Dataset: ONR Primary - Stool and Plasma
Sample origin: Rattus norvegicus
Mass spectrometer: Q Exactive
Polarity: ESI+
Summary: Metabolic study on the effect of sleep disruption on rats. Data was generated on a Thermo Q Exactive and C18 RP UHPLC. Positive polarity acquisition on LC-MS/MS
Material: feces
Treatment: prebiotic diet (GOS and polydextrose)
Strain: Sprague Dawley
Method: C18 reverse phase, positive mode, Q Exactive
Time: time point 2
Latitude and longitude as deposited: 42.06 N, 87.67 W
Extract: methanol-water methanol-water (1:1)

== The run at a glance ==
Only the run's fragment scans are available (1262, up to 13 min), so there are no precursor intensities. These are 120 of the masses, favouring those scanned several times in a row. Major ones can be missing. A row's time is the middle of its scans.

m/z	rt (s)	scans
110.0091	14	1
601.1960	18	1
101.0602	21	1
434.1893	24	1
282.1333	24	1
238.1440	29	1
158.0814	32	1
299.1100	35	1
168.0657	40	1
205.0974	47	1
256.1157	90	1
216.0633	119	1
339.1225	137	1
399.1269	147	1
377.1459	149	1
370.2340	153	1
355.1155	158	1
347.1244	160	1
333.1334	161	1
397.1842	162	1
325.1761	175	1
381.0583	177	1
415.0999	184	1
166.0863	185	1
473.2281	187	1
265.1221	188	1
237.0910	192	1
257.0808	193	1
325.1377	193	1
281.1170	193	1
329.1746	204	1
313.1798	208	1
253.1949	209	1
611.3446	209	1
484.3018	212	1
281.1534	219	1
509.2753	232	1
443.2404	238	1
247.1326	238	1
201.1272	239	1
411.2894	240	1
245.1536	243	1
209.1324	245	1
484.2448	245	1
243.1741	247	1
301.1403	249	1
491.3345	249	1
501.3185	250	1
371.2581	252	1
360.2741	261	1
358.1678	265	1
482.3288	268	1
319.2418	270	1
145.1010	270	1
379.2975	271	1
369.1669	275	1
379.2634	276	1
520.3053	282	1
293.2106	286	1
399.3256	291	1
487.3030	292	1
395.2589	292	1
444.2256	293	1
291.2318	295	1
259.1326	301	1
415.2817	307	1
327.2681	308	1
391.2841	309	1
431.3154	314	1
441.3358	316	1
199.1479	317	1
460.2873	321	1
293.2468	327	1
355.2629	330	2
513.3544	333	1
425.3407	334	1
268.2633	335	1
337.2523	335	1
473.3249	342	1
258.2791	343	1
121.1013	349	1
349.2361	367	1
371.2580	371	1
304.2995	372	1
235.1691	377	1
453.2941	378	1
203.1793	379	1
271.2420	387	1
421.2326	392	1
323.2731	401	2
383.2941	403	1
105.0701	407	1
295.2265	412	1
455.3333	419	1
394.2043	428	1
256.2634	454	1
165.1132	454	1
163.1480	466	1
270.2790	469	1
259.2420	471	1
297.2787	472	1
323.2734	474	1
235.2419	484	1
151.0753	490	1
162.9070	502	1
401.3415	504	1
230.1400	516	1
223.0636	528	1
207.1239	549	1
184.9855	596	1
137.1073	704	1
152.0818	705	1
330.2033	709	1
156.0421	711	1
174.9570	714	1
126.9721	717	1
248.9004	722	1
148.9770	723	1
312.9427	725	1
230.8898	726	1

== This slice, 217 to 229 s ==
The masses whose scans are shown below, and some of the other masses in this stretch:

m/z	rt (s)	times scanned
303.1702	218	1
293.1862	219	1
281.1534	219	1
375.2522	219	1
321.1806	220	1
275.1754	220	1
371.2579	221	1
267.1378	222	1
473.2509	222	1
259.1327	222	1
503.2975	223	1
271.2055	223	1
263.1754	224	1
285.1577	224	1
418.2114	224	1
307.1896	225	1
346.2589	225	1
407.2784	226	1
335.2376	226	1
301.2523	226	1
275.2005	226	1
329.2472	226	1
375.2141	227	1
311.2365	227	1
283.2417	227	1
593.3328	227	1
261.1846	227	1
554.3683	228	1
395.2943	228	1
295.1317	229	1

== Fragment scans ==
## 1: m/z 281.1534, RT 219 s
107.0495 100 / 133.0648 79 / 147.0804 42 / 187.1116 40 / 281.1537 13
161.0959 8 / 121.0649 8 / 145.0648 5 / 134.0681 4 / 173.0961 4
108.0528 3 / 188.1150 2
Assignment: Composition C19H21O2+; not identified further. Confidence 0.98.
Assigned peaks:
- 281.1537: C19H21O2+ precursor
- 187.1116: C13H15O+ (C6H6O lost)
- 161.0959: C11H13O+ (C8H8O lost)
- 147.0804: C10H11O+ (C9H10O lost)
- 145.0648: C10H9O+ (C9H12O lost)
- 133.0648: C9H9O+ (C10H12O lost)
- 121.0649: C8H9O+ (C11H12O lost)
- 107.0495: C7H7O+ (C12H14O lost)

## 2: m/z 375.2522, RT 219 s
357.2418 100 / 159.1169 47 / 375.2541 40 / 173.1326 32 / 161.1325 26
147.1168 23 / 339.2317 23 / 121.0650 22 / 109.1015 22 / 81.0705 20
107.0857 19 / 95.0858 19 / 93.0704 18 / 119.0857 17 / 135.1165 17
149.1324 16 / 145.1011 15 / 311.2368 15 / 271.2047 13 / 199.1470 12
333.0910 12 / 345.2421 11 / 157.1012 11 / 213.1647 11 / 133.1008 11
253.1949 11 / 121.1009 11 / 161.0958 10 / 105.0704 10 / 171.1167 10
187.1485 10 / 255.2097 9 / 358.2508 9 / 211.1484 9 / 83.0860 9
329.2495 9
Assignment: Level 3: related to the [M+H-2H2O]+ ion of Muricholic acid, CC(CCC(=O)O)C1CCC2C3C(O)C(O)C4CC(O)CCC4(C)C3CCC12C, with +O -CH2 (+1.9793 Da). (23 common, 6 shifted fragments) That gives C23H35O4+. Treat the relationship as a lead only.
Assigned peaks:
- 375.2541: C23H35O4+ precursor
- 357.2418: C23H33O3+ (H2O lost)
- 339.2317: C23H31O2+ (2 H2O lost)
- 213.1647: C16H21+ (C7H14O4 lost)
- 187.1485: C14H19+ (C9H16O4 lost)
- 173.1326: C13H17+
- 161.1325: C12H17+
- 161.0958: C11H13O+
- 159.1169: C12H15+
- 157.1012: C12H13+
- 149.1324: C11H17+
- 147.1168: C11H15+
- 145.1011: C11H13+
- 135.1165: C10H15+
- 133.1008: C10H13+
- 121.1009: C9H13+
- 121.0650: C8H9O+
- 119.0857: C9H11+
- 109.1015: C8H13+
- 107.0857: C8H11+
- 105.0704: C8H9+
- 95.0858: C7H11+
- 93.0704: C7H9+
- 83.0860: C6H11+
- 81.0705: C6H9+

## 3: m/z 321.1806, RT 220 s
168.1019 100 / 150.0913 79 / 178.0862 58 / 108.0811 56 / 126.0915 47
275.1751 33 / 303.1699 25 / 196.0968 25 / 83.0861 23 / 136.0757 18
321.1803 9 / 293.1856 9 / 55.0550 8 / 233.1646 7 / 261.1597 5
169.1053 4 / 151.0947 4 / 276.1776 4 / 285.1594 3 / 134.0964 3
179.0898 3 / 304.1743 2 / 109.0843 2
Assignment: Ion C17H25N2O4+, likely [M+H]+ of C17H24N2O4; structure open. Confidence 0.92.
Assigned peaks:
- 321.1803: C17H25N2O4+ precursor
- 303.1699: C17H23N2O3+ (H2O lost)
- 293.1856: C16H25N2O3+ (CO lost)
- 275.1751: C16H23N2O2+ (CH2O2 lost)
- 261.1597: C15H21N2O2+ (C2H4O2 lost)
- 233.1646: C14H21N2O+ (C3H4O3 lost)
- 196.0968: C10H14NO3+ (C7H11NO lost)
- 178.0862: C10H12NO2+ (C7H13NO2 lost)
- 168.1019: C9H14NO2+ (C8H11NO2 lost)
- 150.0913: C9H12NO+ (C8H13NO3 lost)
- 136.0757: C8H10NO+ (C9H15NO3 lost)
- 126.0915: C7H12NO+ (C10H13NO3 lost)
- 108.0811: C7H10N+
- 83.0861: C6H11+
- 55.0550: C4H7+

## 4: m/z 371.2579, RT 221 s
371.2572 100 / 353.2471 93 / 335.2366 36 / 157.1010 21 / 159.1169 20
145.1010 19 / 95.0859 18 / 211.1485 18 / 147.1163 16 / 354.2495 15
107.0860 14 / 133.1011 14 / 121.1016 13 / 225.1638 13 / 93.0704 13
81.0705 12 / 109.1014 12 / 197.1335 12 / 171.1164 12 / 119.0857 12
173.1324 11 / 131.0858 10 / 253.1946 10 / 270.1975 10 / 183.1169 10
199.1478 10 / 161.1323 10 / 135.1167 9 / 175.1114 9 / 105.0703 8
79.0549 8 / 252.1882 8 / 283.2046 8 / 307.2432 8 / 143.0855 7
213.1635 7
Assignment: Composition C24H35O3+; not identified further. Confidence 1.00. Likely class: Steroids and steroid derivatives.
Assigned peaks:
- 371.2572: C24H35O3+ precursor
- 353.2471: C24H33O2+ (H2O lost)
- 335.2366: C24H31O+ (2 H2O lost)
- 307.2432: C23H31+ (CH2O2 + H2O lost)
- 270.1975: C19H26O+•
- 253.1946: C19H25+ (C5H10O3 lost)
- 225.1638: C17H21+ (C7H14O3 lost)
- 213.1635: C16H21+ (C8H14O3 lost)
- 211.1485: C16H19+ (C8H16O3 lost)
- 199.1478: C15H19+ (C9H16O3 lost)
- 197.1335: C15H17+ (C9H18O3 lost)
- 183.1169: C14H15+ (C10H20O3 lost)
- 175.1114: C12H15O+ (C12H20O2 lost)
- 173.1324: C13H17+ (C11H18O3 lost)
- 171.1164: C13H15+
- 161.1323: C12H17+
- 159.1169: C12H15+
- 157.1010: C12H13+
- 147.1163: C11H15+
- 145.1010: C11H13+
- 143.0855: C11H11+
- 135.1167: C10H15+
- 133.1011: C10H13+
- 131.0858: C10H11+
- 121.1016: C9H13+
- 119.0857: C9H11+
- 109.1014: C8H13+
- 107.0860: C8H11+
- 105.0703: C8H9+
- 95.0859: C7H11+
- 93.0704: C7H9+
- 81.0705: C6H9+
- 79.0549: C6H7+

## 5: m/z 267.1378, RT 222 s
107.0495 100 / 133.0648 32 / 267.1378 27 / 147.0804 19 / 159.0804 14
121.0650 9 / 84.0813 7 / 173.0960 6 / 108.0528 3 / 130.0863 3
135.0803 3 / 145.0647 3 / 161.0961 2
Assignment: Composition C18H19O2+; not identified further. Confidence 1.00.
Assigned peaks:
- 267.1378: C18H19O2+ precursor
- 173.0960: C12H13O+ (C6H6O lost)
- 159.0804: C11H11O+ (C7H8O lost)
- 147.0804: C10H11O+ (C8H8O lost)
- 133.0648: C9H9O+ (C9H10O lost)
- 121.0650: C8H9O+ (C10H10O lost)
- 107.0495: C7H7O+ (C11H12O lost)

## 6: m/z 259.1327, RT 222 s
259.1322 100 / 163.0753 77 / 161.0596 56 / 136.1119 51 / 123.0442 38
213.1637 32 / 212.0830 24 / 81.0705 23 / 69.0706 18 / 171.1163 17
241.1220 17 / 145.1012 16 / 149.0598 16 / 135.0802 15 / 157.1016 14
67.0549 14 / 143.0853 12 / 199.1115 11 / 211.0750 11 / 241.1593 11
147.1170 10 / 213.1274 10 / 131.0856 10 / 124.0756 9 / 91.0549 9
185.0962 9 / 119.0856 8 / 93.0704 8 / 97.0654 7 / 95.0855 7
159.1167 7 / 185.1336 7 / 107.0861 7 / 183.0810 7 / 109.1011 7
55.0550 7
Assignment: Composition C16H19O3+; not identified further. Confidence 0.98.
Assigned peaks:
- 259.1322: C16H19O3+ precursor
- 241.1220: C16H17O2+ (H2O lost)
- 213.1274: C15H17O+ (CH2O2 lost)
- 212.0830: C14H12O2+•
- 211.0750: C14H11O2+
- 199.1115: C14H15O+ (C2H4O2 lost)
- 185.1336: C14H17+ (C2H2O3 lost)
- 185.0962: C13H13O+ (C3H6O2 lost)
- 183.0810: C13H11O+ (C3H8O2 lost)
- 171.1163: C13H15+ (C3H4O3 lost)
- 163.0753: C10H11O2+ (C6H8O lost)
- 161.0596: C10H9O2+ (C6H10O lost)
- 159.1167: C12H15+ (C4H4O3 lost)
- 157.1016: C12H13+ (C4H6O3 lost)
- 149.0598: C9H9O2+ (C7H10O lost)
- 147.1170: C11H15+ (C5H4O3 lost)
- 145.1012: C11H13+ (C5H6O3 lost)
- 143.0853: C11H11+ (C5H8O3 lost)
- 135.0802: C9H11O+ (C7H8O2 lost)
- 131.0856: C10H11+ (C6H8O3 lost)
- 123.0442: C7H7O2+ (C9H12O lost)
- 119.0856: C9H11+ (C7H8O3 lost)
- 109.1011: C8H13+ (C8H6O3 lost)
- 107.0861: C8H11+ (C8H8O3 lost)
- 97.0654: C6H9O+ (C10H10O2 lost)
- 95.0855: C7H11+ (C9H8O3 lost)
- 93.0704: C7H9+ (C9H10O3 lost)
- 91.0549: C7H7+ (C9H12O3 lost)
- 81.0705: C6H9+ (C10H10O3 lost)
- 69.0706: C5H9+ (C11H10O3 lost)
- 67.0549: C5H7+ (C11H12O3 lost)
- 55.0550: C4H7+

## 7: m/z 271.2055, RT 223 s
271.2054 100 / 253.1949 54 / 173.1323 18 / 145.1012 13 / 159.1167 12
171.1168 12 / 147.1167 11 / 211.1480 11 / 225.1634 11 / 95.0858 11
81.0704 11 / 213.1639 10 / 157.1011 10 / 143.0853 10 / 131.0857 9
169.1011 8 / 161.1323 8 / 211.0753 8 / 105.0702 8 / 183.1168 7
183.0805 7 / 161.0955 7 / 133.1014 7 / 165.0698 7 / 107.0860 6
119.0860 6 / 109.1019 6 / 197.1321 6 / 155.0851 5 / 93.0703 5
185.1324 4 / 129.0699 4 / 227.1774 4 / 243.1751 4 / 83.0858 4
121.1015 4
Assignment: Composition C19H27O+; not identified further. Confidence 1.00.
Assigned peaks:
- 271.2054: C19H27O+ precursor
- 253.1949: C19H25+ (H2O lost)
- 243.1751: C17H23O+ (C2H4 lost)
- 225.1634: C17H21+ (C2H6O lost)
- 213.1639: C16H21+ (C3H6O lost)
- 211.1480: C16H19+ (C3H8O lost)
- 197.1321: C15H17+ (C4H10O lost)
- 185.1324: C14H17+ (C5H10O lost)
- 183.1168: C14H15+ (C5H12O lost)
- 173.1323: C13H17+ (C6H10O lost)
- 171.1168: C13H15+ (C6H12O lost)
- 169.1011: C13H13+ (C6H14O lost)
- 161.1323: C12H17+ (C7H10O lost)
- 161.0955: C11H13O+ (C8H14 lost)
- 159.1167: C12H15+ (C7H12O lost)
- 157.1011: C12H13+ (C7H14O lost)
- 155.0851: C12H11+ (C7H16O lost)
- 147.1167: C11H15+ (C8H12O lost)
- 145.1012: C11H13+ (C8H14O lost)
- 143.0853: C11H11+ (C8H16O lost)
- 133.1014: C10H13+ (C9H14O lost)
- 131.0857: C10H11+ (C9H16O lost)
- 129.0699: C10H9+ (C9H18O lost)
- 121.1015: C9H13+ (C10H14O lost)
- 119.0860: C9H11+ (C10H16O lost)
- 109.1019: C8H13+ (C11H14O lost)
- 107.0860: C8H11+ (C11H16O lost)
- 105.0702: C8H9+ (C11H18O lost)
- 95.0858: C7H11+ (C12H16O lost)
- 93.0703: C7H9+ (C12H18O lost)
- 83.0858: C6H11+ (C13H16O lost)
- 81.0704: C6H9+ (C13H18O lost)

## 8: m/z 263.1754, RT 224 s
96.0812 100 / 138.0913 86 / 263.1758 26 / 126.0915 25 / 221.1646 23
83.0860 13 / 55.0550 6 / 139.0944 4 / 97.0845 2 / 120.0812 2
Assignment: Ion formula probably C15H23N2O2+. Confidence 0.58.
Assigned peaks:
- 263.1758: C15H23N2O2+ precursor
- 221.1646: C13H21N2O+ (C2H2O lost)
- 138.0913: C8H12NO+ (C7H11NO lost)
- 126.0915: C7H12NO+ (C8H11NO lost)
- 96.0812: C6H10N+ (C9H13NO2 lost)
- 83.0860: C6H11+ (C9H12N2O2 lost)
- 55.0550: C4H7+

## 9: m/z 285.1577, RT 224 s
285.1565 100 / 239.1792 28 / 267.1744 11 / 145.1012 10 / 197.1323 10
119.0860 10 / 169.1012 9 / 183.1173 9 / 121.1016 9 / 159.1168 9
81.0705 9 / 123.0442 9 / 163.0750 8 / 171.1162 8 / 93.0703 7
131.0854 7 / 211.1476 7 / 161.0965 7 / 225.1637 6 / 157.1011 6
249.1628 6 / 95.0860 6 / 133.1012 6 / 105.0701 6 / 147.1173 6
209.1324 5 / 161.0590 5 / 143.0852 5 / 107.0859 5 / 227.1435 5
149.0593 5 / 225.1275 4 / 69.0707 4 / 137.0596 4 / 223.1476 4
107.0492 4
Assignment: Small ions: 159.1168 C12H15+, 157.1011 C12H13+, 147.1173 C11H15+, 145.1012 C11H13+, 143.0852 C11H11+, 133.1012 C10H13+, 131.0854 C10H11+, 123.0442 C7H7O2+, 121.1016 C9H13+, 119.0860 C9H11+, 107.0859 C8H11+, 107.0492 C7H7O+, 105.0701 C8H9+, 95.0860 C7H11+, 93.0703 C7H9+, 81.0705 C6H9+.

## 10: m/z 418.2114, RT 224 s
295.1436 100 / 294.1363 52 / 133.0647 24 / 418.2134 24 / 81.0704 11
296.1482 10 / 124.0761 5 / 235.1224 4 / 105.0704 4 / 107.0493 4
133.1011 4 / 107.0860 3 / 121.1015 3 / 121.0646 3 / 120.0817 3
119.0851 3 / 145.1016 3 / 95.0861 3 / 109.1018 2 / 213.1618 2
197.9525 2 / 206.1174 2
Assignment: Small ions: 124.0761 C7H10NO+, 81.0704 C6H9+.

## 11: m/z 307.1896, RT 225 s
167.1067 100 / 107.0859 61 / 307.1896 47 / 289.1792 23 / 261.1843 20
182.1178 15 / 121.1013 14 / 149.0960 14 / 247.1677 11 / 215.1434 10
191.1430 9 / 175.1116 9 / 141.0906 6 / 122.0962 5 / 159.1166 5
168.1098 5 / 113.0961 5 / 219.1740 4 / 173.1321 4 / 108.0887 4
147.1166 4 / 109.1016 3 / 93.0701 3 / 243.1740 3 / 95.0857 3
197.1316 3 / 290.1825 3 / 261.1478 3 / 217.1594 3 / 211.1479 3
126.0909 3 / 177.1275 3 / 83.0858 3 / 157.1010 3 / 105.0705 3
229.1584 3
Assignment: Ion formula probably C18H27O4+. Confidence 0.80.
Assigned peaks:
- 307.1896: C18H27O4+ precursor
- 289.1792: C18H25O3+ (H2O lost)
- 261.1843: C17H25O2+ (CH2O2 lost)
- 219.1740: C15H23O+ (C3H4O3 lost)
- 215.1434: C15H19O+ (C3H8O3 lost)
- 191.1430: C13H19O+ (C5H8O3 lost)
- 175.1116: C12H15O+ (C6H12O3 lost)
- 173.1321: C13H17+ (C5H10O4 lost)
- 167.1067: C10H15O2+ (C8H12O2 lost)
- 159.1166: C12H15+ (C6H12O4 lost)
- 149.0960: C10H13O+ (C8H14O3 lost)
- 141.0906: C8H13O2+ (C10H14O2 lost)
- 121.1013: C9H13+ (C9H14O4 lost)
- 113.0961: C7H13O+ (C11H14O3 lost)
- 107.0859: C8H11+

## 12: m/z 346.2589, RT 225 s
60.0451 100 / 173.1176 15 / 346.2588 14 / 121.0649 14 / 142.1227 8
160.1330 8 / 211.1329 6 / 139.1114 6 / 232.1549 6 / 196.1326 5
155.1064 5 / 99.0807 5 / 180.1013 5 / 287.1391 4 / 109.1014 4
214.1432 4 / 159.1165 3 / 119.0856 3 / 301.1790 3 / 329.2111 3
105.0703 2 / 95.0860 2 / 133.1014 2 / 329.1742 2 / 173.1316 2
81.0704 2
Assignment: Candidate ion formulas, none certain: C18H36NO5+ 0.76. If C18H36NO5+: fragment formulas: 232.1549 C11H22NO4+, 180.1013 C10H14NO2+, 173.1176 C9H17O3+, 160.1330 C8H18NO2+, 155.1064 C9H15O2+, 142.1227 C8H16NO+, 139.1114 C9H15O+, 121.0649 C8H9O+, 109.1014 C8H13+, 99.0807 C6H11O+, 60.0451 C2H6NO+.

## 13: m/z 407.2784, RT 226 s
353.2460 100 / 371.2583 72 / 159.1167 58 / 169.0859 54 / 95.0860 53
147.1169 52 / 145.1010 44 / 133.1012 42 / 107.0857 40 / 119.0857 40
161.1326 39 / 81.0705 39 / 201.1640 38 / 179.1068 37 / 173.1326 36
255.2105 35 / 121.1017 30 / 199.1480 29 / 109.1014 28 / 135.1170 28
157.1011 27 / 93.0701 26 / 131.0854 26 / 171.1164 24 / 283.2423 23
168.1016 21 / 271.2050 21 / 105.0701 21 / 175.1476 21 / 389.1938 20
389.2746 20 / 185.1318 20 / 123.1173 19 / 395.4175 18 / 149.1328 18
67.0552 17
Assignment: Ion C24H39O5+, likely [M+H]+ of C24H38O5; structure open. Confidence 0.75. Likely class: Steroids and steroid derivatives.
Assigned peaks:
- 371.2583: C24H35O3+ (2 H2O lost)
- 283.2423: C21H31+ (C3H8O5 lost)
- 271.2050: C19H27O+ (C5H12O4 lost)
- 255.2105: C19H27+ (C5H12O5 lost)
- 201.1640: C15H21+
- 199.1480: C15H19+
- 185.1318: C14H17+
- 179.1068: C11H15O2+
- 175.1476: C13H19+
- 173.1326: C13H17+
- 171.1164: C13H15+
- 169.0859: C9H13O3+
- 161.1326: C12H17+
- 159.1167: C12H15+
- 157.1011: C12H13+
- 149.1328: C11H17+
- 147.1169: C11H15+
- 145.1010: C11H13+
- 135.1170: C10H15+
- 133.1012: C10H13+
- 131.0854: C10H11+
- 123.1173: C9H15+
- 121.1017: C9H13+
- 119.0857: C9H11+
- 109.1014: C8H13+
- 107.0857: C8H11+
- 105.0701: C8H9+
- 95.0860: C7H11+
- 93.0701: C7H9+
- 81.0705: C6H9+
- 67.0552: C5H7+

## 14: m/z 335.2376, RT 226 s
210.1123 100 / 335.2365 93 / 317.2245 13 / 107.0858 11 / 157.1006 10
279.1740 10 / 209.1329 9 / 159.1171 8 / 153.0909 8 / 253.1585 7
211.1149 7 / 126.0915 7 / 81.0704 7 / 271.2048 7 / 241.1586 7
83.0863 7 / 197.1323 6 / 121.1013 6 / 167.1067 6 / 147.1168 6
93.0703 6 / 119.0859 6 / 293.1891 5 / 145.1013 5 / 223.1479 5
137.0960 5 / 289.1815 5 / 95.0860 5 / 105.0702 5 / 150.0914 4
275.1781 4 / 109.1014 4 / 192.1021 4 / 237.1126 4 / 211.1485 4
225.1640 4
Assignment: Ion formula probably C24H31O+. A better scan would help confirm this.

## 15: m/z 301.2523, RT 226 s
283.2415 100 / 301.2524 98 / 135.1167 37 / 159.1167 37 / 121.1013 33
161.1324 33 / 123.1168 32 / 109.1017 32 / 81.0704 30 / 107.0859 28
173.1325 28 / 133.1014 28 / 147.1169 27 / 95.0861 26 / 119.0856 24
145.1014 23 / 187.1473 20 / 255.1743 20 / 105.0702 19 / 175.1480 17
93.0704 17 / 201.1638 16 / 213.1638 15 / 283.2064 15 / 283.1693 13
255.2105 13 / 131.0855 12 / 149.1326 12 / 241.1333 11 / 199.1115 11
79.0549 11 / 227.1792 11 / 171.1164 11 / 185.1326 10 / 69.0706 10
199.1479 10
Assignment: Composition C21H33O+; not identified further. Confidence 1.00.
Assigned peaks:
- 301.2524: C21H33O+ precursor
- 283.2415: C21H31+ (H2O lost)
- 255.2105: C19H27+ (C2H6O lost)
- 227.1792: C17H23+ (C4H10O lost)
- 213.1638: C16H21+ (C5H12O lost)
- 201.1638: C15H21+ (C6H12O lost)
- 199.1479: C15H19+ (C6H14O lost)
- 185.1326: C14H17+ (C7H16O lost)
- 175.1480: C13H19+ (C8H14O lost)
- 173.1325: C13H17+ (C8H16O lost)
- 171.1164: C13H15+ (C8H18O lost)
- 161.1324: C12H17+ (C9H16O lost)
- 159.1167: C12H15+ (C9H18O lost)
- 149.1326: C11H17+ (C10H16O lost)
- 147.1169: C11H15+ (C10H18O lost)
- 145.1014: C11H13+ (C10H20O lost)
- 135.1167: C10H15+ (C11H18O lost)
- 133.1014: C10H13+ (C11H20O lost)
- 131.0855: C10H11+ (C11H22O lost)
- 123.1168: C9H15+ (C12H18O lost)
- 121.1013: C9H13+ (C12H20O lost)
- 119.0856: C9H11+ (C12H22O lost)
- 109.1017: C8H13+ (C13H20O lost)
- 107.0859: C8H11+ (C13H22O lost)
- 105.0702: C8H9+ (C13H24O lost)
- 95.0861: C7H11+
- 93.0704: C7H9+
- 81.0704: C6H9+
- 79.0549: C6H7+
- 69.0706: C5H9+

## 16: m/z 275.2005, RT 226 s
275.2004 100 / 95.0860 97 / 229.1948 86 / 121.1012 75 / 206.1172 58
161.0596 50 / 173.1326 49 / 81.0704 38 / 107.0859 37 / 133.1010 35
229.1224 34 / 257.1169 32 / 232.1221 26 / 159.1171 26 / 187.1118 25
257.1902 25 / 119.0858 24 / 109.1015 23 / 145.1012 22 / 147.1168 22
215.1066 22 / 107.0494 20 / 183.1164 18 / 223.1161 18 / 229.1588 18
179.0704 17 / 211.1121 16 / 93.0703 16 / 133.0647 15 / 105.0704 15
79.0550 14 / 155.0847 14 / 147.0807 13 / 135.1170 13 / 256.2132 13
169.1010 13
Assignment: Composition C18H27O2+; not identified further. Confidence 1.00.
Assigned peaks:
- 275.2004: C18H27O2+ precursor
- 257.1902: C18H25O+ (H2O lost)
- 229.1948: C17H25+ (CH2O2 lost)
- 229.1588: C16H21O+ (C2H6O lost)
- 187.1118: C13H15O+ (C5H12O lost)
- 173.1326: C13H17+ (C5H10O2 lost)
- 161.0596: C10H9O2+ (C8H18 lost)
- 159.1171: C12H15+ (C6H12O2 lost)
- 147.1168: C11H15+ (C7H12O2 lost)
- 147.0807: C10H11O+ (C8H16O lost)
- 145.1012: C11H13+ (C7H14O2 lost)
- 135.1170: C10H15+ (C8H12O2 lost)
- 133.1010: C10H13+ (C8H14O2 lost)
- 133.0647: C9H9O+ (C9H18O lost)
- 121.1012: C9H13+ (C9H14O2 lost)
- 119.0858: C9H11+ (C9H16O2 lost)
- 109.1015: C8H13+ (C10H14O2 lost)
- 107.0859: C8H11+ (C10H16O2 lost)
- 107.0494: C7H7O+ (C11H20O lost)
- 105.0704: C8H9+ (C10H18O2 lost)
- 95.0860: C7H11+ (C11H16O2 lost)
- 93.0703: C7H9+ (C11H18O2 lost)
- 81.0704: C6H9+ (C12H18O2 lost)
- 79.0550: C6H7+ (C12H20O2 lost)

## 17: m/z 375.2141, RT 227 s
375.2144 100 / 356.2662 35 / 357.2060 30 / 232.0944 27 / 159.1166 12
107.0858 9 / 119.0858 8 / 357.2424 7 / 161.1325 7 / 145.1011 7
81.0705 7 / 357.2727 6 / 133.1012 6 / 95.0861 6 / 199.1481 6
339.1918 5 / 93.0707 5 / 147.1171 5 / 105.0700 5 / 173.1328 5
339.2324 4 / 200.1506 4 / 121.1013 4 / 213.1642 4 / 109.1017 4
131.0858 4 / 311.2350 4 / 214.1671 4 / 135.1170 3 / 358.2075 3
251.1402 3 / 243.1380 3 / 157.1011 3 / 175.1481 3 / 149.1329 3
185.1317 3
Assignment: Ion formula probably C20H32NaO5+.

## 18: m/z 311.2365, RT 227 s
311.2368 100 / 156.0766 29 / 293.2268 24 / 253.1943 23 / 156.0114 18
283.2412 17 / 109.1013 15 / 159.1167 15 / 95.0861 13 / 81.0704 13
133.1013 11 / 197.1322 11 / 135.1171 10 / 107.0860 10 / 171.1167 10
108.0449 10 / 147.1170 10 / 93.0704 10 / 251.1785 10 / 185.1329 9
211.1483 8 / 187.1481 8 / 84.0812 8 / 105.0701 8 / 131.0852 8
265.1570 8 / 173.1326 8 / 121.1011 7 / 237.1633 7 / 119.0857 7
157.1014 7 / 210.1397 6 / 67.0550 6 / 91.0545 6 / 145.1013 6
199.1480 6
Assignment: Losses from the precursor: H2O to 293.2268, CO to 283.2412. Small ions: 173.1326 C13H17+, 171.1167 C13H15+, 159.1167 C12H15+, 157.1014 C12H13+, 147.1170 C11H15+, 145.1013 C11H13+, 135.1171 C10H15+, 133.1013 C10H13+, 131.0852 C10H11+, 121.1011 C9H13+, 119.0857 C9H11+, 109.1013 C8H13+, 108.0449 C6H6NO+, 107.0860 C8H11+, 105.0701 C8H9+, 95.0861 C7H11+, 93.0704 C7H9+, 91.0545 C7H7+, 84.0812 C5H10N+, 81.0704 C6H9+.

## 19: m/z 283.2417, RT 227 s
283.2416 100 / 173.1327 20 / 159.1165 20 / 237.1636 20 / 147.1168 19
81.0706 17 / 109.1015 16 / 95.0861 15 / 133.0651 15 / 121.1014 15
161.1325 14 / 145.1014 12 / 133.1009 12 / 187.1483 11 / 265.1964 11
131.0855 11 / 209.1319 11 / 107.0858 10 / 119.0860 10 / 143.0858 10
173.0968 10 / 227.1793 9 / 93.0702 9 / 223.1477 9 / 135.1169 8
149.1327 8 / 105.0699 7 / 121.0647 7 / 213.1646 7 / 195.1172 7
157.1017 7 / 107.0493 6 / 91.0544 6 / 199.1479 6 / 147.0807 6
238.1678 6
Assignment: Losses from the precursor: C4H8 to 227.1793. Small ions: 173.1327 C13H17+, 161.1325 C12H17+, 159.1165 C12H15+, 157.1017 C12H13+, 149.1327 C11H17+, 147.1168 C11H15+, 145.1014 C11H13+, 143.0858 C11H11+, 135.1169 C10H15+, 133.1009 C10H13+, 131.0855 C10H11+, 121.1014 C9H13+, 119.0860 C9H11+, 109.1015 C8H13+, 107.0858 C8H11+, 105.0699 C8H9+, 95.0861 C7H11+, 93.0702 C7H9+, 91.0544 C7H7+, 81.0706 C6H9+.

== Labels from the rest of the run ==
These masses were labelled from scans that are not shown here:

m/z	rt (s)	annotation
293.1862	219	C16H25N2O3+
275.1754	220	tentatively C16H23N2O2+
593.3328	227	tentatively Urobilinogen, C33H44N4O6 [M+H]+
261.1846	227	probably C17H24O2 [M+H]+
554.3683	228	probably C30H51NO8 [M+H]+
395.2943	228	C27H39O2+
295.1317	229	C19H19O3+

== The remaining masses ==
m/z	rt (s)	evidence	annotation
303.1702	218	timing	probably [M+H-H2O]+ of the molecule that gives 321.1806 (C17H24N2O4)
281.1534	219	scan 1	C19H21O2+
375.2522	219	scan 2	C23H35O4+
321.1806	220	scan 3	probably C17H24N2O4 [M+H]+
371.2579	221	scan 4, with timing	probably [M+H-2H2O]+ of the molecule that gives 407.2784 (C24H38O5)
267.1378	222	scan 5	C18H19O2+
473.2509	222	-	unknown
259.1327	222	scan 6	C16H19O3+
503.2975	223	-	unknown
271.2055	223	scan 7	C19H27O+
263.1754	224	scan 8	tentatively C15H23N2O2+
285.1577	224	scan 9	unknown
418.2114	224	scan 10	unknown
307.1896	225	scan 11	tentatively C18H27O4+
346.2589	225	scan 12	unknown
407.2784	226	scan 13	probably C24H38O5 [M+H]+
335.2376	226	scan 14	tentatively C24H31O+
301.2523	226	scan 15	C21H33O+
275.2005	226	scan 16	C18H27O2+
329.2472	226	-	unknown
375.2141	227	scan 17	tentatively C20H32NaO5+
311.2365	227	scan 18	unknown
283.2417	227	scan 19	unknown

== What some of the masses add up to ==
- At 220 s, 2 masses probably come from one molecule, C17H24N2O4: 321.1806 [M+H]+ and 303.1702 [M+H-H2O]+.
- At 226 s, 2 masses probably come from one molecule, C24H38O5: 407.2784 [M+H]+ and 371.2579 [M+H-2H2O]+.